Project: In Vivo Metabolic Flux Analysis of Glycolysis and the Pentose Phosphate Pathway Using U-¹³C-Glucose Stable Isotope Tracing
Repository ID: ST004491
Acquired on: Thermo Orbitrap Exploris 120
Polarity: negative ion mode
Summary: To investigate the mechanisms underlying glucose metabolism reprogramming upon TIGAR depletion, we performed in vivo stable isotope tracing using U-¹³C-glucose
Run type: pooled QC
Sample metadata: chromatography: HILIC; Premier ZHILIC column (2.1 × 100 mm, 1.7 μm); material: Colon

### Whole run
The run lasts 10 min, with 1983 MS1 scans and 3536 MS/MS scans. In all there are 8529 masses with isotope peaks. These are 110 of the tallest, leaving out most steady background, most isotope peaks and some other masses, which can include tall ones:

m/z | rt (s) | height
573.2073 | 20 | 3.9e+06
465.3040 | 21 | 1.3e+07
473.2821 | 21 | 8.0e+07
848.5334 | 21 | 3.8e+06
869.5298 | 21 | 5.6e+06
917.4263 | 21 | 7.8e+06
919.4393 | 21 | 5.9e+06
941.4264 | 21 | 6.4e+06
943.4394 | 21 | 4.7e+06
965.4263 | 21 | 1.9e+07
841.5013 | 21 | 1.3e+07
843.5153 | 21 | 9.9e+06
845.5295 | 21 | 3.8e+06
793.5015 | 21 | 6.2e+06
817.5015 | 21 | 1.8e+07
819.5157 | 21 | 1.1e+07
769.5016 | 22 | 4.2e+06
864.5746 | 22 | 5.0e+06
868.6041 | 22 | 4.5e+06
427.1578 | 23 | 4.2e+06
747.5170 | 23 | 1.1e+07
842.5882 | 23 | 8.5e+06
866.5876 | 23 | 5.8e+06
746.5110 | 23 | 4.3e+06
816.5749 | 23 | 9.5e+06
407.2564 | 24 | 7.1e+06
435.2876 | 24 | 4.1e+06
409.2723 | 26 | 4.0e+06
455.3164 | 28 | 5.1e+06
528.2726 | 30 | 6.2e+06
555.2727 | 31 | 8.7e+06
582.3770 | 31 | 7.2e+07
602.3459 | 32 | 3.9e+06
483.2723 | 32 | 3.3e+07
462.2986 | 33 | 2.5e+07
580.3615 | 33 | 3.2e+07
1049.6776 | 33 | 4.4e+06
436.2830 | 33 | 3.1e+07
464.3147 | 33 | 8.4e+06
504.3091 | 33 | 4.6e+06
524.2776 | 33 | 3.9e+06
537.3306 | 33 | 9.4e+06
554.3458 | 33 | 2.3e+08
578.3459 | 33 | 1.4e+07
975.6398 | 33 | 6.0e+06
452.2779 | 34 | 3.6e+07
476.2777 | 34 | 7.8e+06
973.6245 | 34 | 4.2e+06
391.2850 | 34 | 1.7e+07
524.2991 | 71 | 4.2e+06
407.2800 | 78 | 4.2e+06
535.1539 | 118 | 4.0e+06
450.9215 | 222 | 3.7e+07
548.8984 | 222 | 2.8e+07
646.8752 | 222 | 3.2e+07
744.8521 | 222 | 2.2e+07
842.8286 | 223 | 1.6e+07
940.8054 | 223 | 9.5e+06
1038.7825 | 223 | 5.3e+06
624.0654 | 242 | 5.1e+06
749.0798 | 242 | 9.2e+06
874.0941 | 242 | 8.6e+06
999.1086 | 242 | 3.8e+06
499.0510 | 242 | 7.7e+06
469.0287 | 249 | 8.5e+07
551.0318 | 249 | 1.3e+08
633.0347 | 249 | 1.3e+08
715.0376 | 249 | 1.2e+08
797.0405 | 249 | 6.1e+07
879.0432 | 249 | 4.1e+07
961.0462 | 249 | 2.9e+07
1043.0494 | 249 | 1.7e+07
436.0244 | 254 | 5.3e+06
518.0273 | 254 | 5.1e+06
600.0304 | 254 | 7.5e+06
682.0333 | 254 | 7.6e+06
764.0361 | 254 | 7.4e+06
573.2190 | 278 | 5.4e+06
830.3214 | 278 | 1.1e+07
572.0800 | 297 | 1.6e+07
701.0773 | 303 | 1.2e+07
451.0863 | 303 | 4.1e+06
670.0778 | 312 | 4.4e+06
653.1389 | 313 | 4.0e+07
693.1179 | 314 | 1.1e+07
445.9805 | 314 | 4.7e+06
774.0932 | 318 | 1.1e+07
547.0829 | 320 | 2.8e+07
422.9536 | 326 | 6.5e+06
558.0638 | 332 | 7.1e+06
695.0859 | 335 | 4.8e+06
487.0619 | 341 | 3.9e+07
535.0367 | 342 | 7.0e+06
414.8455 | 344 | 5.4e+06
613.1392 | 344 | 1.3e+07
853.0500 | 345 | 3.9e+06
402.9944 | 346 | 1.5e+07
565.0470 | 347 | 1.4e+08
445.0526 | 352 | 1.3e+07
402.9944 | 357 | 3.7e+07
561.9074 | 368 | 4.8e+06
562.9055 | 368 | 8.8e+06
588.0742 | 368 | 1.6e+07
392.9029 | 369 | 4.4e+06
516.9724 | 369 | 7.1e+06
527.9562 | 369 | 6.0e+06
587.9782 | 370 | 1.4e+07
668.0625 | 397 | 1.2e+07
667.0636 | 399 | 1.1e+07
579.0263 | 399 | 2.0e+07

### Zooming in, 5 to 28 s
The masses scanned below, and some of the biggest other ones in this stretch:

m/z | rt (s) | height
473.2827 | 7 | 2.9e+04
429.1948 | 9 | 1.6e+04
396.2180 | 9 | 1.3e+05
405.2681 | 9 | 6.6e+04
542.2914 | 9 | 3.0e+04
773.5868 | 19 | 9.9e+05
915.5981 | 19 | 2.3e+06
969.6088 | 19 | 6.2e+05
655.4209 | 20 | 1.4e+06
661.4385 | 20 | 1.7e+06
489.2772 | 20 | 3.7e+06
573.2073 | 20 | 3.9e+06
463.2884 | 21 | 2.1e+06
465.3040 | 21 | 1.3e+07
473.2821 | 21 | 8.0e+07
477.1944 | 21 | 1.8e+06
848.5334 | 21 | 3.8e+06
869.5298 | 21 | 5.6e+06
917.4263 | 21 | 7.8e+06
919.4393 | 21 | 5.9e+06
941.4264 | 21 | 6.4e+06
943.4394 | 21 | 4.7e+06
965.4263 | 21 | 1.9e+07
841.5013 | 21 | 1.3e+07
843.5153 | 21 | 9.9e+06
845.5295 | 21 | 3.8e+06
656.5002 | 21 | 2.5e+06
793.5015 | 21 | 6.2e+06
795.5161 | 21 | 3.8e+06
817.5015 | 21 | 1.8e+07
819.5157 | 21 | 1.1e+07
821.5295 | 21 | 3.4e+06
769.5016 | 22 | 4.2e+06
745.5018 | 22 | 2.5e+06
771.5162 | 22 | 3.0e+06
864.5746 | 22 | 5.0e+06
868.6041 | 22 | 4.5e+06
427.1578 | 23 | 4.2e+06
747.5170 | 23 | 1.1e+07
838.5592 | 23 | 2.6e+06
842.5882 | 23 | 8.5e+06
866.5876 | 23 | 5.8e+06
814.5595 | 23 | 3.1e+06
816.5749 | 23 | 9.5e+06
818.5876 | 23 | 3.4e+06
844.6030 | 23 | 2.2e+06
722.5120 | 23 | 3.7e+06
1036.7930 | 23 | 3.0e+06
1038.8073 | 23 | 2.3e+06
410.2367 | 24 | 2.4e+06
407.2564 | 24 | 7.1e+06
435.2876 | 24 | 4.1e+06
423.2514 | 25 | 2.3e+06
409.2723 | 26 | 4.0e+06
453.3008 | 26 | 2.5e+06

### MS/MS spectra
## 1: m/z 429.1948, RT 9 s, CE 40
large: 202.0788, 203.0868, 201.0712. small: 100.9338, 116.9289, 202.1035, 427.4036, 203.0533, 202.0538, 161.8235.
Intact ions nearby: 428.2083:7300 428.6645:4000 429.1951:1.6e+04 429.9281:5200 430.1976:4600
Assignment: Probably not a sample metabolite as such: copper adduct ion, CuC18H39N2O3Cl-. Confidence 0.55. The spectrum may be mixed.

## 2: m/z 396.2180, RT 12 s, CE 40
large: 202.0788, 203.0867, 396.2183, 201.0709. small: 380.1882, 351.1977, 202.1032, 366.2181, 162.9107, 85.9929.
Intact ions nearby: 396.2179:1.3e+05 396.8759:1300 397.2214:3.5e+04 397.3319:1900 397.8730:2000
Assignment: Ion C24H30NO4-; neutral C24H31NO4, RDBE 10; structure open.
Fragment ions: 396.2183: C24H30NO4- precursor; 351.1977: C23H27O3- (loss of CH3NO)

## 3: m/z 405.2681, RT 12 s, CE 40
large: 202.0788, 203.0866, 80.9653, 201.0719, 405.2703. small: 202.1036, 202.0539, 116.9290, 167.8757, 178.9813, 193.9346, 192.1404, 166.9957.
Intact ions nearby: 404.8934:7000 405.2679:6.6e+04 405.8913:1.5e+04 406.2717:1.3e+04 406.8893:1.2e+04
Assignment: Tentative formulas, best first: C21H41O5S-, score 0.24. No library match.

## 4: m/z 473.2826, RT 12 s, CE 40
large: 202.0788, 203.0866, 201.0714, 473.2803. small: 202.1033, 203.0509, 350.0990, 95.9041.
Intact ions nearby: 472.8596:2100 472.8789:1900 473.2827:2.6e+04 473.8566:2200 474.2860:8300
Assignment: Ion C28H42O4P-, likely [M-H]- of C28H43O4P; structure open. This scan alone may not settle the call. Confidence 0.90.
Chance of each structure for C28H43O4P [M-H]-: bis(2,4-ditert-butylphenyl) hydrogen phosphate, CC(C)(C)c1ccc(OP(=O)(O)Oc2ccc(C(C)(C)C)cc2C(C)(C)C)c(C(C)(C)C)c1: 21%; bis(3,5-ditert-butyl-4-hydroxyphenyl)phosphinic acid, CC(C)(C)c1cc(P(=O)(O)c2cc(C(C)(C)C)c(O)c(C(C)(C)C)c2)cc(C(C)(C)C)c1O: 20%; bis(3,5-ditert-butylphenyl) hydrogen phosphate, CC(C)(C)c1cc(OP(=O)(O)Oc2cc(C(C)(C)C)cc(C(C)(C)C)c2)cc(C(C)(C)C)c1: 8%; CC(C)(C)CC(C)(C)c1ccc(OP(=O)(O)Oc2ccc(C(C)(C)CC(C)(C)C)cc2)cc1: 6%; other: 45%

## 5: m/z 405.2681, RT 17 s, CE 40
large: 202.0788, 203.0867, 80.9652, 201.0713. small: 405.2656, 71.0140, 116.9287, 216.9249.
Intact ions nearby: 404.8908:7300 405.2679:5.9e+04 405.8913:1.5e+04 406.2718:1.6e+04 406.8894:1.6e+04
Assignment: Tentative formulas, best first: C21H41O5S-, score 0.25. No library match.

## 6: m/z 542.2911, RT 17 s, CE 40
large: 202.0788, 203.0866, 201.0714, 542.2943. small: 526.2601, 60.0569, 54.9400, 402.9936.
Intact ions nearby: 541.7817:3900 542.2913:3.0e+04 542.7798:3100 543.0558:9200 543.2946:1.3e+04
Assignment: Tentative formulas, best first: C34H40NO5-, score 0.78. The first would be C34H41NO5 as [M-H]-. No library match.

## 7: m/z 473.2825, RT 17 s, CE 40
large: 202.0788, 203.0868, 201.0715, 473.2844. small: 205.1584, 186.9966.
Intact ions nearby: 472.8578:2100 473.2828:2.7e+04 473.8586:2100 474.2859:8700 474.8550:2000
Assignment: Ion C28H42O4P-, likely [M-H]- of C28H43O4P; structure open. This scan alone may not settle the call. Confidence 0.90.
Chance of each structure for C28H43O4P [M-H]-: bis(2,4-ditert-butylphenyl) hydrogen phosphate, CC(C)(C)c1ccc(OP(=O)(O)Oc2ccc(C(C)(C)C)cc2C(C)(C)C)c(C(C)(C)C)c1: 21%; bis(3,5-ditert-butyl-4-hydroxyphenyl)phosphinic acid, CC(C)(C)c1cc(P(=O)(O)c2cc(C(C)(C)C)c(O)c(C(C)(C)C)c2)cc(C(C)(C)C)c1O: 20%; bis(3,5-ditert-butylphenyl) hydrogen phosphate, CC(C)(C)c1cc(OP(=O)(O)Oc2cc(C(C)(C)C)cc(C(C)(C)C)c2)cc(C(C)(C)C)c1: 8%; CC(C)(C)CC(C)(C)c1ccc(OP(=O)(O)Oc2ccc(C(C)(C)CC(C)(C)C)cc2)cc1: 6%; other: 45%

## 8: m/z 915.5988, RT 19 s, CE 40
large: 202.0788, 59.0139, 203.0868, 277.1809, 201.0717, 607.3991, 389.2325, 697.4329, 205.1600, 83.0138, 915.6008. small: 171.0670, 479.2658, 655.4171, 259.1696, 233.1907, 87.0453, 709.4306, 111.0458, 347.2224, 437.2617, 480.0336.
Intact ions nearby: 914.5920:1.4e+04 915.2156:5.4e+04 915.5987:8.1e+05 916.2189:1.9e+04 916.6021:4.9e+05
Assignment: Low-mass fragments fit 83.0138 C4H3O2-, 59.0139 C2H3O2-. No formula scored well. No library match.

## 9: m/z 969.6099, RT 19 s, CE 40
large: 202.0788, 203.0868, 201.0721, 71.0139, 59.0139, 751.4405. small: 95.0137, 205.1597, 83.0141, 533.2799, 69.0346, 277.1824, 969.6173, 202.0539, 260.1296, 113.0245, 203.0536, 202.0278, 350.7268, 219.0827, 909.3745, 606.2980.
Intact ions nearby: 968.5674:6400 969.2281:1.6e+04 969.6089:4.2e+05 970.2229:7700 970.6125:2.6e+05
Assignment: Low-mass fragments fit 95.0137 C5H3O2-, 83.0141 C4H3O2-, 71.0139 C3H3O2-, 59.0139 C2H3O2-. No formula scored well. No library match.

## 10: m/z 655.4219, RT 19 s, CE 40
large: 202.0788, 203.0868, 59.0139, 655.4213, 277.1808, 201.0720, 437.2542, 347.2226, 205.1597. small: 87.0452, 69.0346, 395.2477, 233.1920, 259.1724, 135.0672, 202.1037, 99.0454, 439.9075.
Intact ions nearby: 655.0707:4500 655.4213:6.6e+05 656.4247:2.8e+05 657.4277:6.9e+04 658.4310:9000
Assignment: Low-mass fragments fit 87.0452 C4H7O2-, 59.0139 C2H3O2-. No formula scored well. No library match.

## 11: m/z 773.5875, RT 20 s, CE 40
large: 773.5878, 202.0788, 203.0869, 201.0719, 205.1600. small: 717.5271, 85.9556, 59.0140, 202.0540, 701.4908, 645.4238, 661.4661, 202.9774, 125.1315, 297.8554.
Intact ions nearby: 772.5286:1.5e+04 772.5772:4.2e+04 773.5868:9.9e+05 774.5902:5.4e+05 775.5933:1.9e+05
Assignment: [M-H]- of C54H78O3; a weak lead is Irganox 1330, Cc1c(Cc2cc(C(C)(C)C)c(O)c(C(C)(C)C)c2)c(C)c(Cc2cc(C(C)(C)C)c(O)c(C(C)(C)C)c2)c(C)c1Cc1cc(C(C)(C)C)c(O)c(C(C)(C)C)c1 or something close to it. Confidence 0.59. Class: Benzene and substituted derivatives.
Chance of each structure for C54H78O3 [M-H]-: Irganox 1330, Cc1c(Cc2cc(C(C)(C)C)c(O)c(C(C)(C)C)c2)c(C)c(Cc2cc(C(C)(C)C)c(O)c(C(C)(C)C)c2)c(C)c1Cc1cc(C(C)(C)C)c(O)c(C(C)(C)C)c1: 40%; Cc1c(Cc2cc(C(C)(C)C)c(O)cc2C(C)(C)C)c(C)c(Cc2cc(C(C)(C)C)c(O)cc2C(C)(C)C)c(C)c1Cc1cc(C(C)(C)C)c(O)cc1C(C)(C)C: 6%; other: 54%
Fragment ions: 773.5878: C54H77O3- precursor; 717.5271: C50H69O3- (loss of C4H8); 205.1600: C14H21O-

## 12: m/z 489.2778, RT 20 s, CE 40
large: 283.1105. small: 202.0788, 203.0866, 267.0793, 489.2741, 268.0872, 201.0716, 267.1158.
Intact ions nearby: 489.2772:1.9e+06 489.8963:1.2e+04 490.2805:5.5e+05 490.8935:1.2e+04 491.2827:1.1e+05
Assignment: Ion C28H42O5P-, likely [M-H]- of C28H43O5P; structure open. This scan alone may not settle the call. Confidence 0.72.
Fragment ions: 489.2741: C28H42O5P- precursor; 283.1105: C14H20O4P-; 267.0793: C13H16O4P-

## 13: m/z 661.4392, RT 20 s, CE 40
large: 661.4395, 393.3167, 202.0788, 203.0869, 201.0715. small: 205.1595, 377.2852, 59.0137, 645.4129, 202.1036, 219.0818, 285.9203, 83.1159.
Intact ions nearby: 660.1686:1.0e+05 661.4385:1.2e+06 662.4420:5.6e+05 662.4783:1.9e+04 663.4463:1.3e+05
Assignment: Tentative formulas, best first: C42H62O4P-, score 0.76. The first would be C42H63O4P as [M-H]-. Under C42H62O4P-: assigned ions: 393.3167 C28H41O-, 377.2852 C27H37O-, 205.1595 C14H21O-. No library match.

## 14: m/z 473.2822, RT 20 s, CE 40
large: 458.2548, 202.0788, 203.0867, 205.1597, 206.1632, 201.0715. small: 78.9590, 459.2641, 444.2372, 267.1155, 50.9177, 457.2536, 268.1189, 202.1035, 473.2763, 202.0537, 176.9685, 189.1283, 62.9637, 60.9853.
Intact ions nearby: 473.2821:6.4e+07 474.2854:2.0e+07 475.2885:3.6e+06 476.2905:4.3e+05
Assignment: Ion C28H42O4P-, likely [M-H]- of C28H43O4P; structure open. Confidence 0.90.
Chance of each structure for C28H43O4P [M-H]-: bis(2,4-ditert-butylphenyl) hydrogen phosphate, CC(C)(C)c1ccc(OP(=O)(O)Oc2ccc(C(C)(C)C)cc2C(C)(C)C)c(C(C)(C)C)c1: 24%; bis(3,5-ditert-butyl-4-hydroxyphenyl)phosphinic acid, CC(C)(C)c1cc(P(=O)(O)c2cc(C(C)(C)C)c(O)c(C(C)(C)C)c2)cc(C(C)(C)C)c1O: 22%; bis(3,5-ditert-butylphenyl) hydrogen phosphate, CC(C)(C)c1cc(OP(=O)(O)Oc2cc(C(C)(C)C)cc(C(C)(C)C)c2)cc(C(C)(C)C)c1: 9%; CC(C)(C)CC(C)(C)c1ccc(OP(=O)(O)Oc2ccc(C(C)(C)CC(C)(C)C)cc2)cc1: 6%; other: 39%
Fragment ions: 267.1155: C14H20O3P-; 205.1597: C14H21O-; 78.9590: O3P-

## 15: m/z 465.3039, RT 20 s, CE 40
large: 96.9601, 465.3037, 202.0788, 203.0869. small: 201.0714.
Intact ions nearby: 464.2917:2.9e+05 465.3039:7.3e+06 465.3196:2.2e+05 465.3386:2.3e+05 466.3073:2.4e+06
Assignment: [M-H]- of C27H46O4S; probably cholesterol sulfate, CC(C)CCCC(C)C1CCC2C3CC=C4CC(OS(=O)(=O)O)CCC4(C)C3CCC12C or a near isomer. Confidence 0.89. Class: Steroids and steroid derivatives.
Chance of each structure for C27H46O4S [M-H]-: cholesterol sulfate, CC(C)CCCC(C)C1CCC2C3CC=C4CC(OS(=O)(=O)O)CCC4(C)C3CCC12C: 39%; CC(CCC(C)(C)C)C1CCC2C3CC=C4CC(OS(=O)(=O)O)CCC4(C)C3CCC12C: 5%; CC(C)CCCC(C)C1CCC2C3CC=C4C(OS(=O)(=O)O)CCCC4(C)C3CCC12C: 4%; other: 52%
Fragment ions: 465.3037: C27H45O4S- precursor; 96.9601: HO4S-

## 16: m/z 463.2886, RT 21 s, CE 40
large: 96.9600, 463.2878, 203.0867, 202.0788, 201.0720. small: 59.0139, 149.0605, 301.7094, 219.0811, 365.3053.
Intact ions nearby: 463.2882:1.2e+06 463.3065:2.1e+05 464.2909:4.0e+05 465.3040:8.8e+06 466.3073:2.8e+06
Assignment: Tentative composition C27H43O4S-. Confidence 0.51.
Chance of each structure for C27H44O4S [M-H]-: cholesta-5,7-dien-3beta-ol 3-sulfate, CC(C)CCCC(C)C1CCC2C3=CC=C4CC(OS(=O)(=O)O)CCC4(C)C3CCC21C: 9%; Vitamin D3 sulfoconjugate, C=C1CCC(OS(=O)(=O)O)CC1=CC=C1CCCC2(C)C1CCC2C(C)CCCC(C)C: 7%; other: 84%
Fragment ions: 463.2878: C27H43O4S- precursor; 96.9600: HO4S-

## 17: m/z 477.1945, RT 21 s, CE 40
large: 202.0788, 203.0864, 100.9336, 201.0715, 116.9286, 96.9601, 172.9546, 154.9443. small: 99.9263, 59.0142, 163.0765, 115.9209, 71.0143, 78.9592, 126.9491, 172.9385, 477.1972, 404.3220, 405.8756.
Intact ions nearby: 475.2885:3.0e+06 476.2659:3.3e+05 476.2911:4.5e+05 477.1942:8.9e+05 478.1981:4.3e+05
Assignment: Low-mass fragments fit 71.0143 C3H3O2-, 59.0142 C2H3O2-. No formula scored well. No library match.

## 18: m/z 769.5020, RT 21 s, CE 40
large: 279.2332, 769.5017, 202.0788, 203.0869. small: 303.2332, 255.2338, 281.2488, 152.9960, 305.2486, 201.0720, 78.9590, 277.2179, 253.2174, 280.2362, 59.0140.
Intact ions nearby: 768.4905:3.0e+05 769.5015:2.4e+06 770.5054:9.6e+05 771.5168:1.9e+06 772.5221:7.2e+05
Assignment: Tentative composition C40H75NaO10P-. Another ion of the same compound would help confirm this. Confidence 0.81.
Fragment ions: 769.5017: C40H75NaO10P- precursor; 305.2486: C20H33O2-; 303.2332: C20H31O2-; 281.2488: C18H33O2-; 279.2332: C18H31O2-; 255.2338: C16H31O2-; 78.9590: O3P-

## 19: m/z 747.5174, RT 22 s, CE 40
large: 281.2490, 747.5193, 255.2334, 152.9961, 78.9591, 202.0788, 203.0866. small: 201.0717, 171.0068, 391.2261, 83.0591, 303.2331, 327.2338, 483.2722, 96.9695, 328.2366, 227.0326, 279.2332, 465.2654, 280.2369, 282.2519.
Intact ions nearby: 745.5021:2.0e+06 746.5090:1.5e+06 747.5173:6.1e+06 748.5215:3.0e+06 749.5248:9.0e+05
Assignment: Level 3: PG 16:0_18:1 | C40H77O10P | [M-H]-.
Fragment ions: 747.5193: C40H76O10P- precursor; 281.2490: C18H33O2-; 255.2334: C16H31O2-; 152.9961: C3H6O5P-; 78.9591: O3P-

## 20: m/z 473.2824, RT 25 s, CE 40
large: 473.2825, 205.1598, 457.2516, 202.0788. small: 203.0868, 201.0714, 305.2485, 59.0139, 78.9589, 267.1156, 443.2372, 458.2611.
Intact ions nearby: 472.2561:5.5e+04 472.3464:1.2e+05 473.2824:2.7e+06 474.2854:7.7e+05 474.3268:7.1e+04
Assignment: Ion C28H42O4P-, likely [M-H]- of C28H43O4P; structure open. Confidence 0.96.
Chance of each structure for C28H43O4P [M-H]-: bis(2,4-ditert-butylphenyl) hydrogen phosphate, CC(C)(C)c1ccc(OP(=O)(O)Oc2ccc(C(C)(C)C)cc2C(C)(C)C)c(C(C)(C)C)c1: 24%; bis(3,5-ditert-butyl-4-hydroxyphenyl)phosphinic acid, CC(C)(C)c1cc(P(=O)(O)c2cc(C(C)(C)C)c(O)c(C(C)(C)C)c2)cc(C(C)(C)C)c1O: 22%; bis(3,5-ditert-butylphenyl) hydrogen phosphate, CC(C)(C)c1cc(OP(=O)(O)Oc2cc(C(C)(C)C)cc(C(C)(C)C)c2)cc(C(C)(C)C)c1: 9%; CC(C)(C)CC(C)(C)c1ccc(OP(=O)(O)Oc2ccc(C(C)(C)CC(C)(C)C)cc2)cc1: 6%; other: 39%
Fragment ions: 473.2825: C28H42O4P- precursor; 457.2516: C27H38O4P- (loss of CH4); 267.1156: C14H20O3P-; 205.1598: C14H21O-; 78.9589: O3P-

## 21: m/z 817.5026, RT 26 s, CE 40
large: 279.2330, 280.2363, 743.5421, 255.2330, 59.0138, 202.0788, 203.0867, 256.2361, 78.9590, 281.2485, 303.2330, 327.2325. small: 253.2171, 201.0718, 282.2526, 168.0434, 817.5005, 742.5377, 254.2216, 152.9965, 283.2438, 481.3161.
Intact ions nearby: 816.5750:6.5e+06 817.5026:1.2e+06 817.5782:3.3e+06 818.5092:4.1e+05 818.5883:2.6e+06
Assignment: Ion C46H74O10P-, likely [M-H]- of C46H75O10P; structure open. Confidence 0.75. Class: Glycerophospholipids. The spectrum may be mixed.
Fragment ions: 817.5005: C46H74O10P- precursor; 327.2325: C22H31O2-; 303.2330: C20H31O2-; 281.2485: C18H33O2-; 279.2330: C18H31O2-; 255.2330: C16H31O2-; 253.2171: C16H29O2-; 78.9590: O3P-; 59.0138: C2H3O2-

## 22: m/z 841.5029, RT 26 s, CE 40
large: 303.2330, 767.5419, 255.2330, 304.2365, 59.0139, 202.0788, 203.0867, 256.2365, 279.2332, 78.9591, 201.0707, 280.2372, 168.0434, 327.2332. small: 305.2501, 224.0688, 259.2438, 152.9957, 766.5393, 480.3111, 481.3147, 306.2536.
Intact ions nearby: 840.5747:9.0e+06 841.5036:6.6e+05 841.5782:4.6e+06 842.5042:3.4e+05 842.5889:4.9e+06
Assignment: Tentative composition C48H74O10P-. The spectrum may be mixed.
Fragment ions: 327.2332: C22H31O2-; 303.2330: C20H31O2-; 279.2332: C18H31O2-; 259.2438: C19H31-; 255.2330: C16H31O2-; 168.0434: C8H8O4-•; 152.9957: C3H6O5P-; 78.9591: O3P-; 59.0139: C2H3O2-

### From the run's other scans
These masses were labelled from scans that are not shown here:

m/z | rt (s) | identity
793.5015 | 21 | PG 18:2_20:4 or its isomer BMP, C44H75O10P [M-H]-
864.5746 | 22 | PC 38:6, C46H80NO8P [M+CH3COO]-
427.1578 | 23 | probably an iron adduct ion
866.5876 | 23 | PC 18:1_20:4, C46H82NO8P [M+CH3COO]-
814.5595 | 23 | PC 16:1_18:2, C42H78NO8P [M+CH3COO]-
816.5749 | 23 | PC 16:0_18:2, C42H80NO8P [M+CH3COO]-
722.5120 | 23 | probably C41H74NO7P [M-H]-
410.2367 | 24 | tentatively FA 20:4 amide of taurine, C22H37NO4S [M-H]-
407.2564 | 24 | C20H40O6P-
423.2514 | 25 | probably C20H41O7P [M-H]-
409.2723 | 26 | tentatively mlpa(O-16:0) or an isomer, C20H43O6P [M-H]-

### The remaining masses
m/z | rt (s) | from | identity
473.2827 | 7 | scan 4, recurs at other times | probably C28H43O4P [M-H]- (perhaps background, or a peak's tail)
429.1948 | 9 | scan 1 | probably a copper adduct ion
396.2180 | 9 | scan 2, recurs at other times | C24H30NO4- (perhaps background, or a peak's tail)
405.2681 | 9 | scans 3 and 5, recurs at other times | unlabelled (perhaps background, or a peak's tail)
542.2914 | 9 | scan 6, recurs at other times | unlabelled (perhaps background, or a peak's tail)
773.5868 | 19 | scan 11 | tentatively Irganox 1330 or an isomer, C54H78O3 [M-H]-, usually a lab contaminant
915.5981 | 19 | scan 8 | unlabelled
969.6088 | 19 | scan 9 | unlabelled
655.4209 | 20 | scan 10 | unlabelled
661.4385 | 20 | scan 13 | unlabelled
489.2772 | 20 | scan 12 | probably C28H43O5P [M-H]-
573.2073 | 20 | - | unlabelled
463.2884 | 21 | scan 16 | tentatively C27H43O4S-
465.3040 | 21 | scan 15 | likely cholesterol sulfate or an isomer, C27H46O4S [M-H]-
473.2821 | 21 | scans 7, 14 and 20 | probably C28H43O4P [M-H]-
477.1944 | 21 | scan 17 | unlabelled
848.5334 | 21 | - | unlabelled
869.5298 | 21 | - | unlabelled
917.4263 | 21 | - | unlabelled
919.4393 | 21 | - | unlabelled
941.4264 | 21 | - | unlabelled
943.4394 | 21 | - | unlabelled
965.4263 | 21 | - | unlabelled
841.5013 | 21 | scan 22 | tentatively C48H74O10P- (the spectrum may be mixed)
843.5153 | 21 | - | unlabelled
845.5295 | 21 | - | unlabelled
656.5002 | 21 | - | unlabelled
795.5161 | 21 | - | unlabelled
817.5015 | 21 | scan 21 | probably C46H75O10P [M-H]- (the spectrum may be mixed)
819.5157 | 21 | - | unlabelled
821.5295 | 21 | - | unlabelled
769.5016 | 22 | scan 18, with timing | probably [M+Na-2H]- of the molecule that gives 747.5170 (PG 16:0_18:1 or its isomer BMP)
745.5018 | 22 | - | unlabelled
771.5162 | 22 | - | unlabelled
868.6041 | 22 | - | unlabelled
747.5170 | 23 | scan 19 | PG 16:0_18:1 or its isomer BMP, C40H77O10P [M-H]-
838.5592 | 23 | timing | probably [M-H+CH3COONa]- of the molecule that gives 816.5749 (PC 16:0_18:2)
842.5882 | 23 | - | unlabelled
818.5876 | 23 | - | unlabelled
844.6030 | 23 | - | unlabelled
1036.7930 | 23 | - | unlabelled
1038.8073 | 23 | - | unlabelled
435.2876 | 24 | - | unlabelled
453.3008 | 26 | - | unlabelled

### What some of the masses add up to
- At 23 s, 2 masses probably come from one molecule, PG 16:0_18:1 or its isomer BMP (C40H77O10P): 747.5170 [M-H]- and 769.5016 [M+Na-2H]-.
- At 23 s, 2 masses probably come from one molecule, PC 16:0_18:2 (C42H80NO8P): 816.5749 [M+CH3COO]- and 838.5592 [M-H+CH3COONa]-.